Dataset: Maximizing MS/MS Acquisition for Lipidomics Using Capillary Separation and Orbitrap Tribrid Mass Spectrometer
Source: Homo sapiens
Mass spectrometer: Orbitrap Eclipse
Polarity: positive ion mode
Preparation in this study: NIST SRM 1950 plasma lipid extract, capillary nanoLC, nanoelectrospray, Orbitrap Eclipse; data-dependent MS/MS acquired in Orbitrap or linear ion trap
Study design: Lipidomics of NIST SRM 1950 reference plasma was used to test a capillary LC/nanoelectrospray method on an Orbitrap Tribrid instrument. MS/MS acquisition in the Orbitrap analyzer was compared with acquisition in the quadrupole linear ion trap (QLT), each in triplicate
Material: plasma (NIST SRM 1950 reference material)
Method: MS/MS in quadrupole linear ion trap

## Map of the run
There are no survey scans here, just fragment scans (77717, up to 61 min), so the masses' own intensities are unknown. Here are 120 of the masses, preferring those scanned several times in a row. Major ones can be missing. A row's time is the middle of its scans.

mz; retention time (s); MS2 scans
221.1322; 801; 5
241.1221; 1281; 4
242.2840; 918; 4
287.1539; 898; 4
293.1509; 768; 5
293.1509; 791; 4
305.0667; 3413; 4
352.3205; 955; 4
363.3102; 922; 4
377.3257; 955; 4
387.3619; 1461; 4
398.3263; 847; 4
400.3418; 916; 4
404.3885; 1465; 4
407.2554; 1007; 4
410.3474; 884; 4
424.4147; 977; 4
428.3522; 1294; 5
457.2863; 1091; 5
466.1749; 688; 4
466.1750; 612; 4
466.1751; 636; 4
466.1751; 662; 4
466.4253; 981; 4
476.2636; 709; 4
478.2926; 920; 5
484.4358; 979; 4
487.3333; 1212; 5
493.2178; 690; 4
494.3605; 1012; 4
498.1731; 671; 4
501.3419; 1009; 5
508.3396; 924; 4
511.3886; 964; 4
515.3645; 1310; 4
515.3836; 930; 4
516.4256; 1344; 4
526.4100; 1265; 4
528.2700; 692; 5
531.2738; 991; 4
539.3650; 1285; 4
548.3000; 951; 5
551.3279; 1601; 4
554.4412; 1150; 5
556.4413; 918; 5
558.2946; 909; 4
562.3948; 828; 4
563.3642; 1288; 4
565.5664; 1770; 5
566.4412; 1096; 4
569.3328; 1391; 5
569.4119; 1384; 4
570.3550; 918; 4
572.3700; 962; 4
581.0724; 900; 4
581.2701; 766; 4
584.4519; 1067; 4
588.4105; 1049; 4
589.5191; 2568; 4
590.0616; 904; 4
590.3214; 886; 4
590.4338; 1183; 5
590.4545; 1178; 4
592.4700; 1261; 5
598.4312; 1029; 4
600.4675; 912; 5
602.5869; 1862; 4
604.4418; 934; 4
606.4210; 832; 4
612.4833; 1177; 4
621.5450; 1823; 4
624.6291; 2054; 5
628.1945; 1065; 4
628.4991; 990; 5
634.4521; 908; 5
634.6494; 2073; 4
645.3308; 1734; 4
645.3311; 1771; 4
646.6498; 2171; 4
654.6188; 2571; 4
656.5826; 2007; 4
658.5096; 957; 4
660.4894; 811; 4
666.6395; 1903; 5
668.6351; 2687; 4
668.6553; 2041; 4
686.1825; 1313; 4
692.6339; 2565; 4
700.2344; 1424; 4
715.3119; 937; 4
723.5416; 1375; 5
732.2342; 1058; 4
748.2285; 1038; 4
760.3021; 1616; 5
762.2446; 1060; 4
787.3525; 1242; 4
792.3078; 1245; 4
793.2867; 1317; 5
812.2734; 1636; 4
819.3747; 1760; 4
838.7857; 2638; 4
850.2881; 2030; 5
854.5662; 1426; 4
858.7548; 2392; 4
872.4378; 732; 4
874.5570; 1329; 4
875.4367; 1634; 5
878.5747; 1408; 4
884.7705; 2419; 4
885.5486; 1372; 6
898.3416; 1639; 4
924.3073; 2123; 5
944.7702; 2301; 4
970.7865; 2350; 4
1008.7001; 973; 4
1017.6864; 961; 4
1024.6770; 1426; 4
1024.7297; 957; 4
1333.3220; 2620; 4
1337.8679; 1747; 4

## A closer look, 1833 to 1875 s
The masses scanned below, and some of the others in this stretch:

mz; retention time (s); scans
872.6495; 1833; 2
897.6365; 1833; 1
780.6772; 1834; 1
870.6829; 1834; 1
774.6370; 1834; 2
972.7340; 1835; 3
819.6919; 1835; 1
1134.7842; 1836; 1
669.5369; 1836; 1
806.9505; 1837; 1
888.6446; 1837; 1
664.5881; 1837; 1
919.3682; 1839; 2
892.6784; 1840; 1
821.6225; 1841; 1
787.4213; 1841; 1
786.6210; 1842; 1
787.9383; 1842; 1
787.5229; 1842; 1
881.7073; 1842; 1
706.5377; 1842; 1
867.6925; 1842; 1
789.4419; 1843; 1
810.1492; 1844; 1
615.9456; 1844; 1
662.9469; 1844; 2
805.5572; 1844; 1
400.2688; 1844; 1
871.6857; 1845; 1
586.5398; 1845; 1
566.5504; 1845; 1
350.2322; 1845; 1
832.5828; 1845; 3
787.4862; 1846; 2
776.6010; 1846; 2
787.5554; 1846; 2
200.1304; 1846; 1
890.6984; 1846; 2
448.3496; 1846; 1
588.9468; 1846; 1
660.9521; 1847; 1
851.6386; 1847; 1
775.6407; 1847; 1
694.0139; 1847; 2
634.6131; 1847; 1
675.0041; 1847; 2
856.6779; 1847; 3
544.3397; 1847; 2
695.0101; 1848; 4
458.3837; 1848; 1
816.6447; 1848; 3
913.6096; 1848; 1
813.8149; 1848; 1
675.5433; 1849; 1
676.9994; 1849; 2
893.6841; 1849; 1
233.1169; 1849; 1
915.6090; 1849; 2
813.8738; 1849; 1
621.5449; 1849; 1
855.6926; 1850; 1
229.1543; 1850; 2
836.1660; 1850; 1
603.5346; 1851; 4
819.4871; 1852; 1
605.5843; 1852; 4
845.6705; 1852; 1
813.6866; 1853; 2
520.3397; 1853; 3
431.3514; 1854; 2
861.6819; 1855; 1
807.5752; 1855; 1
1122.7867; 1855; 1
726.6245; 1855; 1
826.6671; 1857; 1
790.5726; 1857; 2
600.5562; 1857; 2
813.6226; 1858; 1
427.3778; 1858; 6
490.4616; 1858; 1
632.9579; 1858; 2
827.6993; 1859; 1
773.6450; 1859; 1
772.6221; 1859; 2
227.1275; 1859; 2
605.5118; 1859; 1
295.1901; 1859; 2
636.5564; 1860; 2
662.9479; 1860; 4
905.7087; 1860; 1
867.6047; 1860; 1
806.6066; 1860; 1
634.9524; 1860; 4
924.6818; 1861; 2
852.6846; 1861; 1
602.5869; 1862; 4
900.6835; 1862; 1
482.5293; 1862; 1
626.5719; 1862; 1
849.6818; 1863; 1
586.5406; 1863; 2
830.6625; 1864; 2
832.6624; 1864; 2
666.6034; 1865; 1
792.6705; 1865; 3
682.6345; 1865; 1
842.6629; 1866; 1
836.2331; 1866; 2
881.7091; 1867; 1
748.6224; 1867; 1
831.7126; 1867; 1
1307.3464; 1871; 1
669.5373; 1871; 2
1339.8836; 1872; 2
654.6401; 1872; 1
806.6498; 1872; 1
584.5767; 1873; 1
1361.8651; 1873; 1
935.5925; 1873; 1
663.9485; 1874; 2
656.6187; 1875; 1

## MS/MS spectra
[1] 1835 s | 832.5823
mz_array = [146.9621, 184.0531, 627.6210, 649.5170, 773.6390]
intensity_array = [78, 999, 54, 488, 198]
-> Ion formula probably C46H84NNaO8P+.

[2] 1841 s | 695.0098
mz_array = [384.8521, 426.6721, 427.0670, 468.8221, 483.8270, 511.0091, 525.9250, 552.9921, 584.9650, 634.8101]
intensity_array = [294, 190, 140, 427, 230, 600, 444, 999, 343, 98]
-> Reads as inorganic or metal-containing ion. Estimated probability 0.65.

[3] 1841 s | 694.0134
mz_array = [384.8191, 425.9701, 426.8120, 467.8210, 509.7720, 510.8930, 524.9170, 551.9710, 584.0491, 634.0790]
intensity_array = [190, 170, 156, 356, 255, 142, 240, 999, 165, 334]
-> Reads as inorganic or metal-containing ion. Estimated probability 0.65.

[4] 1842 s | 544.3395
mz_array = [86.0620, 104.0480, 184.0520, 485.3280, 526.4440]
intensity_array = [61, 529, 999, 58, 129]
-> Ion formula probably C28H51NO7P+. Estimated probability 0.57.

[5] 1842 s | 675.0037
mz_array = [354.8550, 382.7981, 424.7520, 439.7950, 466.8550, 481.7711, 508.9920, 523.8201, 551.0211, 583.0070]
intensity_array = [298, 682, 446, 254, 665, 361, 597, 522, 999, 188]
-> Reads as inorganic or metal-containing ion. Estimated probability 0.65.

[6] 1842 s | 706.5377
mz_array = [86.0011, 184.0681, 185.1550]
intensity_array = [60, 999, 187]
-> Ion formula probably C38H77NO8P+. Some main peaks are unassigned, so the spectrum may be mixed.

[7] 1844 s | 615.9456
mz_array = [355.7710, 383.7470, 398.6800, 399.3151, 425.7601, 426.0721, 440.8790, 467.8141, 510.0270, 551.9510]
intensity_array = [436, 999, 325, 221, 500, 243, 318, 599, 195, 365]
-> Reads as inorganic or metal-containing ion. Estimated probability 0.65.

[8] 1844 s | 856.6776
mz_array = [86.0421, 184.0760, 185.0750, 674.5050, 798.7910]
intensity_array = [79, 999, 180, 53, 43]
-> Ion formula probably C49H95NO8P+.
Annotated peaks: m/z 184.0760 C12H10NO+

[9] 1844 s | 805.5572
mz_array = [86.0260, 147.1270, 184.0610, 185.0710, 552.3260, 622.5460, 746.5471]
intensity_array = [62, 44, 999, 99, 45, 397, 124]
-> Ion formula probably C46H79NO8P+. What was isolated is the M+1 isotope of that ion.

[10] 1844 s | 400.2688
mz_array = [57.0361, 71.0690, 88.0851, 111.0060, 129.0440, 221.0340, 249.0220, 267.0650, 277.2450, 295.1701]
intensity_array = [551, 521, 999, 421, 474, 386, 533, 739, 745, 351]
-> Ion formula probably C21H38NO6+. A better scan would help confirm this. Some main peaks are unassigned, so the spectrum may be mixed.

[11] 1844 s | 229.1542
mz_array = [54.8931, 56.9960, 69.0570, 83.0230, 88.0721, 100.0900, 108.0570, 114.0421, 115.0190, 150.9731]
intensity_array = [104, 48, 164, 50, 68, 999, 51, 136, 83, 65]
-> Ion formula probably C11H21N2O3+. A better scan would help confirm this. Some main peaks are unassigned, so the spectrum may be mixed.

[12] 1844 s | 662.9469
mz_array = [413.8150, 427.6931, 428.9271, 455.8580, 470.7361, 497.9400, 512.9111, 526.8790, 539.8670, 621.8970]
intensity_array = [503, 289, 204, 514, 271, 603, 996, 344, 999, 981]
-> Reads as inorganic or metal-containing ion. Estimated probability 0.65.

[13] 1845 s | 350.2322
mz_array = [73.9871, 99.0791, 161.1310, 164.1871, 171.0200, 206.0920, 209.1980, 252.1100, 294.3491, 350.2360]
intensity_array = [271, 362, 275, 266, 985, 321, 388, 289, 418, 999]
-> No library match. No formula scored well.

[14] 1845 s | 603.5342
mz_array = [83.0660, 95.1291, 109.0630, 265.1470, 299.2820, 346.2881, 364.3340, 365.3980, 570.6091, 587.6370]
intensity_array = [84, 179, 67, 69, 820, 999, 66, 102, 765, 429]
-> The ion is C39H71O4+. A better scan would help confirm this. Some main peaks are unassigned, so the spectrum may be mixed.

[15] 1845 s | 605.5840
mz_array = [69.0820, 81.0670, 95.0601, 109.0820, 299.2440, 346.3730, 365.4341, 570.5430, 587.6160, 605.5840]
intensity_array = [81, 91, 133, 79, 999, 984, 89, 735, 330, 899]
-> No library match. No formula scored well.

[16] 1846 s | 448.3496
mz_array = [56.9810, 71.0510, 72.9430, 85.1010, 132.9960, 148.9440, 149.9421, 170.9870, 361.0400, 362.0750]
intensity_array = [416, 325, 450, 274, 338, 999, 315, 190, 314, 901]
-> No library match. No formula scored well.

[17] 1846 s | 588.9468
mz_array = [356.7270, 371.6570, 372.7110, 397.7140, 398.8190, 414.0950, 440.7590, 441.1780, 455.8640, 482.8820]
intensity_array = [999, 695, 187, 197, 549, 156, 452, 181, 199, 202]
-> Reads as inorganic or metal-containing ion. Estimated probability 0.65.

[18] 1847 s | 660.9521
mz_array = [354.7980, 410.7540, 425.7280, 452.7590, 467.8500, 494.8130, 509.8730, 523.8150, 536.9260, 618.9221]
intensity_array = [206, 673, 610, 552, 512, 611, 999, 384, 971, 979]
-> Reads as inorganic or metal-containing ion. Estimated probability 0.65.

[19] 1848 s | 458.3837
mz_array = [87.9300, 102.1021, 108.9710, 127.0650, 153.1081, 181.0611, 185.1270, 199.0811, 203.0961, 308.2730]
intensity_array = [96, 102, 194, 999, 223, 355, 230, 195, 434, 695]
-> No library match. No formula scored well.

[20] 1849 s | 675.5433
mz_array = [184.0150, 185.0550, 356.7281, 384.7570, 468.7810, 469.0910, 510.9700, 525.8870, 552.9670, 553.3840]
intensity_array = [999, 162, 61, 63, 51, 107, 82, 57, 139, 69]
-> A weak lead: SM 32:1;O2, C37H75N2O6P, [M+H]+. Estimated probability 0.57.
Annotated peaks: m/z 184.0150 C7H7NO3P+

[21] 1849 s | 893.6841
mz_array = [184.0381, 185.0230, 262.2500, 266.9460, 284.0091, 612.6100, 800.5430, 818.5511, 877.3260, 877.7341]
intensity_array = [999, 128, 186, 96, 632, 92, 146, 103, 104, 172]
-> Ion formula probably C52H95NO8P+. What was isolated is the M+1 isotope of that ion.

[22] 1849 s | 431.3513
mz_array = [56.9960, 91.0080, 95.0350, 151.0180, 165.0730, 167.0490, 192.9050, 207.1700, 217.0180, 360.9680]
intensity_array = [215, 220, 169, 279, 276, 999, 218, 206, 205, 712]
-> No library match. No formula scored well.

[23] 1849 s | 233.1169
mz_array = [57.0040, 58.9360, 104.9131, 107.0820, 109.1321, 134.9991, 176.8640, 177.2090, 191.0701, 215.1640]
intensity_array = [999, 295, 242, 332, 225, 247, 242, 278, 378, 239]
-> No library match. No formula scored well. Neutral losses: C3H6 to 191.0701.

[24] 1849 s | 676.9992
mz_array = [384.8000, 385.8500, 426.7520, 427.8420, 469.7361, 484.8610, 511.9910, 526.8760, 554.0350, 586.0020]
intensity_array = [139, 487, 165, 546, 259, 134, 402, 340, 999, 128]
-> Reads as inorganic or metal-containing ion. Estimated probability 0.65.

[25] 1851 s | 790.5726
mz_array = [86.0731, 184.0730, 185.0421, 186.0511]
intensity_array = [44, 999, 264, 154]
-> Level 3: PC O-38:7 | C46H80NO7P | [M+H]+. Only the total of carbons and double bonds is known.
Annotated peaks: m/z 184.0730 C5H15NO4P+

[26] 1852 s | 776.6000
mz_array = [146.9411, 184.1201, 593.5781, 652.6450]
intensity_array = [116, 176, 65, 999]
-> [M+NH4]+ of PC 34:2, C42H80NO8P. What was isolated is the M+1 isotope of that ion. Estimated probability 0.91.

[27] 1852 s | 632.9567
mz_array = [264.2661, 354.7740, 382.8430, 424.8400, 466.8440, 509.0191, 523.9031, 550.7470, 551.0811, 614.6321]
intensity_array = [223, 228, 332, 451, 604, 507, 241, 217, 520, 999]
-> Reads as inorganic or metal-containing ion. Estimated probability 0.65.

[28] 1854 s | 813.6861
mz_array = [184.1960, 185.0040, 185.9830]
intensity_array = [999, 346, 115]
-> Ion formula probably C47H94N2O6P+. This ion alone may not settle the call. Some main peaks are unassigned, so the spectrum may be mixed.

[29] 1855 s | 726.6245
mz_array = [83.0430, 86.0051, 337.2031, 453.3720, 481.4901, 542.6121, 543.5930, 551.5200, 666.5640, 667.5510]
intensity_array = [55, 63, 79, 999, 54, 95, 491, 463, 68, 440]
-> Ion formula probably C43H84NO7+. A better scan would help confirm this.

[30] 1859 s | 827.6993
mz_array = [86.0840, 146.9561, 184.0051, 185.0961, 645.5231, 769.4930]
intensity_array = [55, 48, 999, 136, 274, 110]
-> Ion formula probably C48H96N2O6P+. This ion alone may not settle the call.

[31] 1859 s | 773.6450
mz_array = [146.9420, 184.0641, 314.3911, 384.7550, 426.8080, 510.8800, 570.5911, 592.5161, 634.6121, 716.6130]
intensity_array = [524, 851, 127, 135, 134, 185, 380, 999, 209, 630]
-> Ion formula probably C44H88N2O6P+. What was isolated is the M+2 isotope of that ion.

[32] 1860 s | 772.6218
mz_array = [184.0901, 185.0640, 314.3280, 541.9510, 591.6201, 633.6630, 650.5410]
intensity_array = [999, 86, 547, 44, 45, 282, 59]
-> Ion formula probably C44H87NO7P+. This ion alone may not settle the call.

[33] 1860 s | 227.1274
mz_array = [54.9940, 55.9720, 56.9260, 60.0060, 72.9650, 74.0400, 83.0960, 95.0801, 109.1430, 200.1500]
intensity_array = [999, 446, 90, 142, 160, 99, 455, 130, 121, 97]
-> Ion formula probably C12H19O4+. A better scan would help confirm this. Some main peaks are unassigned, so the spectrum may be mixed.

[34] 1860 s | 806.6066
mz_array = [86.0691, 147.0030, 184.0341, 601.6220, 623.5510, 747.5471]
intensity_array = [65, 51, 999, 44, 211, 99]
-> Ion formula probably C47H85NO7P+. Some main peaks are unassigned, so the spectrum may be mixed.

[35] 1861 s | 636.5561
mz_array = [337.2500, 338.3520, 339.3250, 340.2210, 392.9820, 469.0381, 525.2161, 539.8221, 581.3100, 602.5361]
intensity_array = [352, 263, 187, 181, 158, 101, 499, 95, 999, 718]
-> Ion formula probably C39H74NO5+. A better scan would help confirm this. Some main peaks are unassigned, so the spectrum may be mixed.

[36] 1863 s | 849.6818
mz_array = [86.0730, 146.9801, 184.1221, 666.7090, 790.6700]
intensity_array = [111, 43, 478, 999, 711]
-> Probably SM 43:2;O2, C48H95N2O6P, as [M+Na]+. A better scan would help confirm this. Estimated probability 0.88.
Annotated peaks: m/z 790.6700 C48H91N2O4P+•; m/z 666.7090 C44H92NO2+

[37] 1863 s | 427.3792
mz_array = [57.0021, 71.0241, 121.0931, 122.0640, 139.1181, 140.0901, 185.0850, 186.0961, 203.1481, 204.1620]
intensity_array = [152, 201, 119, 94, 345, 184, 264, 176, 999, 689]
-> Ion formula probably C26H51O4+. A better scan would help confirm this. Some main peaks are unassigned, so the spectrum may be mixed.

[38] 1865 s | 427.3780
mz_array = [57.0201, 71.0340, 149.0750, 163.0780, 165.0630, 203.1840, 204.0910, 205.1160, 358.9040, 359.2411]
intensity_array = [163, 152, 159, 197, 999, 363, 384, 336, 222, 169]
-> The ion is C26H51O4+. A better scan would help confirm this. Some main peaks are unassigned, so the spectrum may be mixed.

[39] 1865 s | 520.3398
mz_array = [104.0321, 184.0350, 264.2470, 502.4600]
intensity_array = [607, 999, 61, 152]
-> The ion is C26H51NO7P+. A better scan would help confirm this.

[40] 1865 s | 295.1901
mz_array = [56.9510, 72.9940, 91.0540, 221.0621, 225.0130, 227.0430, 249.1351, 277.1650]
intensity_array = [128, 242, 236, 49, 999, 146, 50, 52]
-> Reads as siloxane background ion. A better scan would help confirm this. Estimated probability 0.93.

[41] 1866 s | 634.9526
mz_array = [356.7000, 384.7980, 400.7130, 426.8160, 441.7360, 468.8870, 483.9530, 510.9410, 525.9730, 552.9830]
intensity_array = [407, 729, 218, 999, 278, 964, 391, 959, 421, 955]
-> Reads as inorganic or metal-containing ion. Estimated probability 0.65.

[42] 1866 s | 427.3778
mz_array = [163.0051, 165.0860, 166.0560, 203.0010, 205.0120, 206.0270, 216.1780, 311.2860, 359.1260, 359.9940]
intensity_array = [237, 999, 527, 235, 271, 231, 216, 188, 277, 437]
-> The ion is C26H51O4+. A better scan would help confirm this. Some main peaks are unassigned, so the spectrum may be mixed.

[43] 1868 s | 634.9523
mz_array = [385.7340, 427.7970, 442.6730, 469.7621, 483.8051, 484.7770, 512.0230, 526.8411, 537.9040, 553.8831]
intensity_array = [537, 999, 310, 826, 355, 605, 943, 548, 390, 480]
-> Reads as inorganic or metal-containing ion. Estimated probability 0.65.

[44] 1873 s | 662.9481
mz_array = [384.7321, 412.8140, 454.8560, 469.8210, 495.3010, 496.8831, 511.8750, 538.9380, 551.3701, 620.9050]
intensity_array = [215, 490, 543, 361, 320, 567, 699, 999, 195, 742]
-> Reads as inorganic or metal-containing ion. Estimated probability 0.65.

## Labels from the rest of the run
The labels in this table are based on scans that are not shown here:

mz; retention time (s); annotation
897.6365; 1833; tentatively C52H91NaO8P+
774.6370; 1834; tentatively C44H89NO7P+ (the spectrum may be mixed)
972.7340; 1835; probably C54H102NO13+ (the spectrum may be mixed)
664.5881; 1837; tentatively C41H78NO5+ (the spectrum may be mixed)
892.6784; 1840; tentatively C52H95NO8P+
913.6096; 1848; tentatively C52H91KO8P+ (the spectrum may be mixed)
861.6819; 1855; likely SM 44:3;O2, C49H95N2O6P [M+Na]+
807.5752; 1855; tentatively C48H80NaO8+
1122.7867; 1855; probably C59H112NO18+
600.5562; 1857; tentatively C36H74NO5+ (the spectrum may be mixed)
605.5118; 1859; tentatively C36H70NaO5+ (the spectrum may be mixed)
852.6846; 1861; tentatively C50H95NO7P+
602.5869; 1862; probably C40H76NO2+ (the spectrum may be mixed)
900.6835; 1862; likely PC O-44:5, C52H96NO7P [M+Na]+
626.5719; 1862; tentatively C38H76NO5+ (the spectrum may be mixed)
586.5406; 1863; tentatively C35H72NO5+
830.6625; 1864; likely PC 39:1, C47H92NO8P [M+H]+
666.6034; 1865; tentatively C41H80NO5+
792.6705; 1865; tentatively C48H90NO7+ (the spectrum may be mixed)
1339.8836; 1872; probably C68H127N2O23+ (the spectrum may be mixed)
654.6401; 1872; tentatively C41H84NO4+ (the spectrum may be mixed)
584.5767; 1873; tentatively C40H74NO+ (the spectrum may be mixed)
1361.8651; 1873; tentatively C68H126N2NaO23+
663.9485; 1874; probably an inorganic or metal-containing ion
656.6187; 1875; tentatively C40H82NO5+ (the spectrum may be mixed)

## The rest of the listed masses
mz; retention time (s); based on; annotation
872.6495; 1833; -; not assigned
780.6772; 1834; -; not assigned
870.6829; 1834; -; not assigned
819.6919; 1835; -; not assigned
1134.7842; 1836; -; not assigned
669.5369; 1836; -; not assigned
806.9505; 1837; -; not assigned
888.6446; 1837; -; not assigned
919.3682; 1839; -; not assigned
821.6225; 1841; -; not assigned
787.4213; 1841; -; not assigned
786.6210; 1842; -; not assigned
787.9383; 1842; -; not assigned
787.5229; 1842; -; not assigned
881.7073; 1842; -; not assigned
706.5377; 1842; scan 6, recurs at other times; tentatively C38H77NO8P+ (the spectrum may be mixed) (perhaps background, or a peak's tail)
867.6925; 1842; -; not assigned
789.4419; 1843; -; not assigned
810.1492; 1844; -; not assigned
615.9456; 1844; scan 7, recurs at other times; probably an inorganic or metal-containing ion (perhaps background, or a peak's tail)
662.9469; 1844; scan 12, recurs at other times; probably an inorganic or metal-containing ion (perhaps background, or a peak's tail)
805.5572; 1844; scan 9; perhaps an isotope peak of C46H79NO8P+
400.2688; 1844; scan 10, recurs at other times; tentatively C21H38NO6+ (the spectrum may be mixed) (perhaps background, or a peak's tail)
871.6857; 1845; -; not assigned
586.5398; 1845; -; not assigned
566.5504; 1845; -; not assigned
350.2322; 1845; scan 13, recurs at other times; not assigned (perhaps background, or a peak's tail)
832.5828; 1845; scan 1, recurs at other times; tentatively C46H84NNaO8P+ (perhaps background, or a peak's tail)
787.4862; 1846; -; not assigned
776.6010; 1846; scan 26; perhaps an isotope peak of C42H84N2O8P+
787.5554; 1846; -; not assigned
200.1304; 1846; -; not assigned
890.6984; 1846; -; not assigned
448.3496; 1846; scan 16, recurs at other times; not assigned (perhaps background, or a peak's tail)
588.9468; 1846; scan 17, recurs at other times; probably an inorganic or metal-containing ion (perhaps background, or a peak's tail)
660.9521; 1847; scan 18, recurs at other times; probably an inorganic or metal-containing ion (perhaps background, or a peak's tail)
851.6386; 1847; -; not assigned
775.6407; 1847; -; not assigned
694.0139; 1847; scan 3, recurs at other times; probably an inorganic or metal-containing ion (perhaps background, or a peak's tail)
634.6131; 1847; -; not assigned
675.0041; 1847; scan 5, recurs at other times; probably an inorganic or metal-containing ion (perhaps background, or a peak's tail)
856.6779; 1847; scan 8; tentatively C49H95NO8P+
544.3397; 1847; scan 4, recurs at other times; tentatively C28H51NO7P+ (perhaps background, or a peak's tail)
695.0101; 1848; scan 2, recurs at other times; probably an inorganic or metal-containing ion (perhaps background, or a peak's tail)
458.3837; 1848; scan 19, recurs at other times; not assigned (perhaps background, or a peak's tail)
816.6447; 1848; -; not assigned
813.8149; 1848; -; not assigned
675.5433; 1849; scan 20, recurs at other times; tentatively SM 32:1;O2, C37H75N2O6P [M+H]+ (perhaps background, or a peak's tail)
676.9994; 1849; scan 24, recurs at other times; probably an inorganic or metal-containing ion (perhaps background, or a peak's tail)
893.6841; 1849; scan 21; perhaps an isotope peak of C52H95NO8P+
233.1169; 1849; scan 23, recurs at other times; not assigned (perhaps background, or a peak's tail)
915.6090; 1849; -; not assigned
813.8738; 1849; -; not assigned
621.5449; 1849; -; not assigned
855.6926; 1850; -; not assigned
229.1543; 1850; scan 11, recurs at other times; tentatively C11H21N2O3+ (the spectrum may be mixed) (perhaps background, or a peak's tail)
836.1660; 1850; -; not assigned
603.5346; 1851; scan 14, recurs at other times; probably C39H71O4+ (the spectrum may be mixed) (perhaps background, or a peak's tail)
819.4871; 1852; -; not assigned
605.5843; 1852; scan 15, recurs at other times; not assigned (perhaps background, or a peak's tail)
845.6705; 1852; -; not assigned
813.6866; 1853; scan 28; tentatively C47H94N2O6P+ (the spectrum may be mixed)
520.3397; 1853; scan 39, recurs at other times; probably C26H51NO7P+ (perhaps background, or a peak's tail)
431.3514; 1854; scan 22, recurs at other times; not assigned (perhaps background, or a peak's tail)
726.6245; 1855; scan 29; tentatively C43H84NO7+
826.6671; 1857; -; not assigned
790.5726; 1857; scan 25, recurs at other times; PC O-38:7, C46H80NO7P [M+H]+ (perhaps background, or a peak's tail)
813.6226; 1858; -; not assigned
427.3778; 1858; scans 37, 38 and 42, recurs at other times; tentatively C26H51O4+ (the spectrum may be mixed) (perhaps background, or a peak's tail)
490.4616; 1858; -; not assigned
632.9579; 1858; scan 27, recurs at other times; probably an inorganic or metal-containing ion (perhaps background, or a peak's tail)
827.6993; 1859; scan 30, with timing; probably [M+H]+ of the molecule that gives 849.6818 (likely SM 43:2;O2)
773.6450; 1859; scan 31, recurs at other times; perhaps an isotope peak of C44H88N2O6P+ (perhaps background, or a peak's tail)
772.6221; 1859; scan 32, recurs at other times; tentatively C44H87NO7P+ (perhaps background, or a peak's tail)
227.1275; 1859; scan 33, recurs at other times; tentatively C12H19O4+ (the spectrum may be mixed) (perhaps background, or a peak's tail)
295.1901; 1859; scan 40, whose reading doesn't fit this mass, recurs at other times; not assigned (perhaps background, or a peak's tail)
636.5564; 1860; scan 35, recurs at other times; tentatively C39H74NO5+ (the spectrum may be mixed) (perhaps background, or a peak's tail)
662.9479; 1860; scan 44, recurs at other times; probably an inorganic or metal-containing ion (perhaps background, or a peak's tail)
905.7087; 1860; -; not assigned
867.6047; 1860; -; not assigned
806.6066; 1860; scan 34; tentatively C47H85NO7P+ (the spectrum may be mixed)
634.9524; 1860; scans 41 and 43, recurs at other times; probably an inorganic or metal-containing ion (perhaps background, or a peak's tail)
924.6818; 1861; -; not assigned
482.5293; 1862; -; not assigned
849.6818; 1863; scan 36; likely SM 43:2;O2, C48H95N2O6P [M+Na]+
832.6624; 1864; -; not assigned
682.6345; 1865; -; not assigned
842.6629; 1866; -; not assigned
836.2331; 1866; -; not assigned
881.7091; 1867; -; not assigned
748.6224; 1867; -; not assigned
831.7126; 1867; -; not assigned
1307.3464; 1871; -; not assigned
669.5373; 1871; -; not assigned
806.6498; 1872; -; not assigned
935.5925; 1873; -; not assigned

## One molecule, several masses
- At 1863 s, 2 masses probably come from one molecule, likely SM 43:2;O2 (C48H95N2O6P): 849.6818 [M+Na]+ and 827.6993 [M+H]+.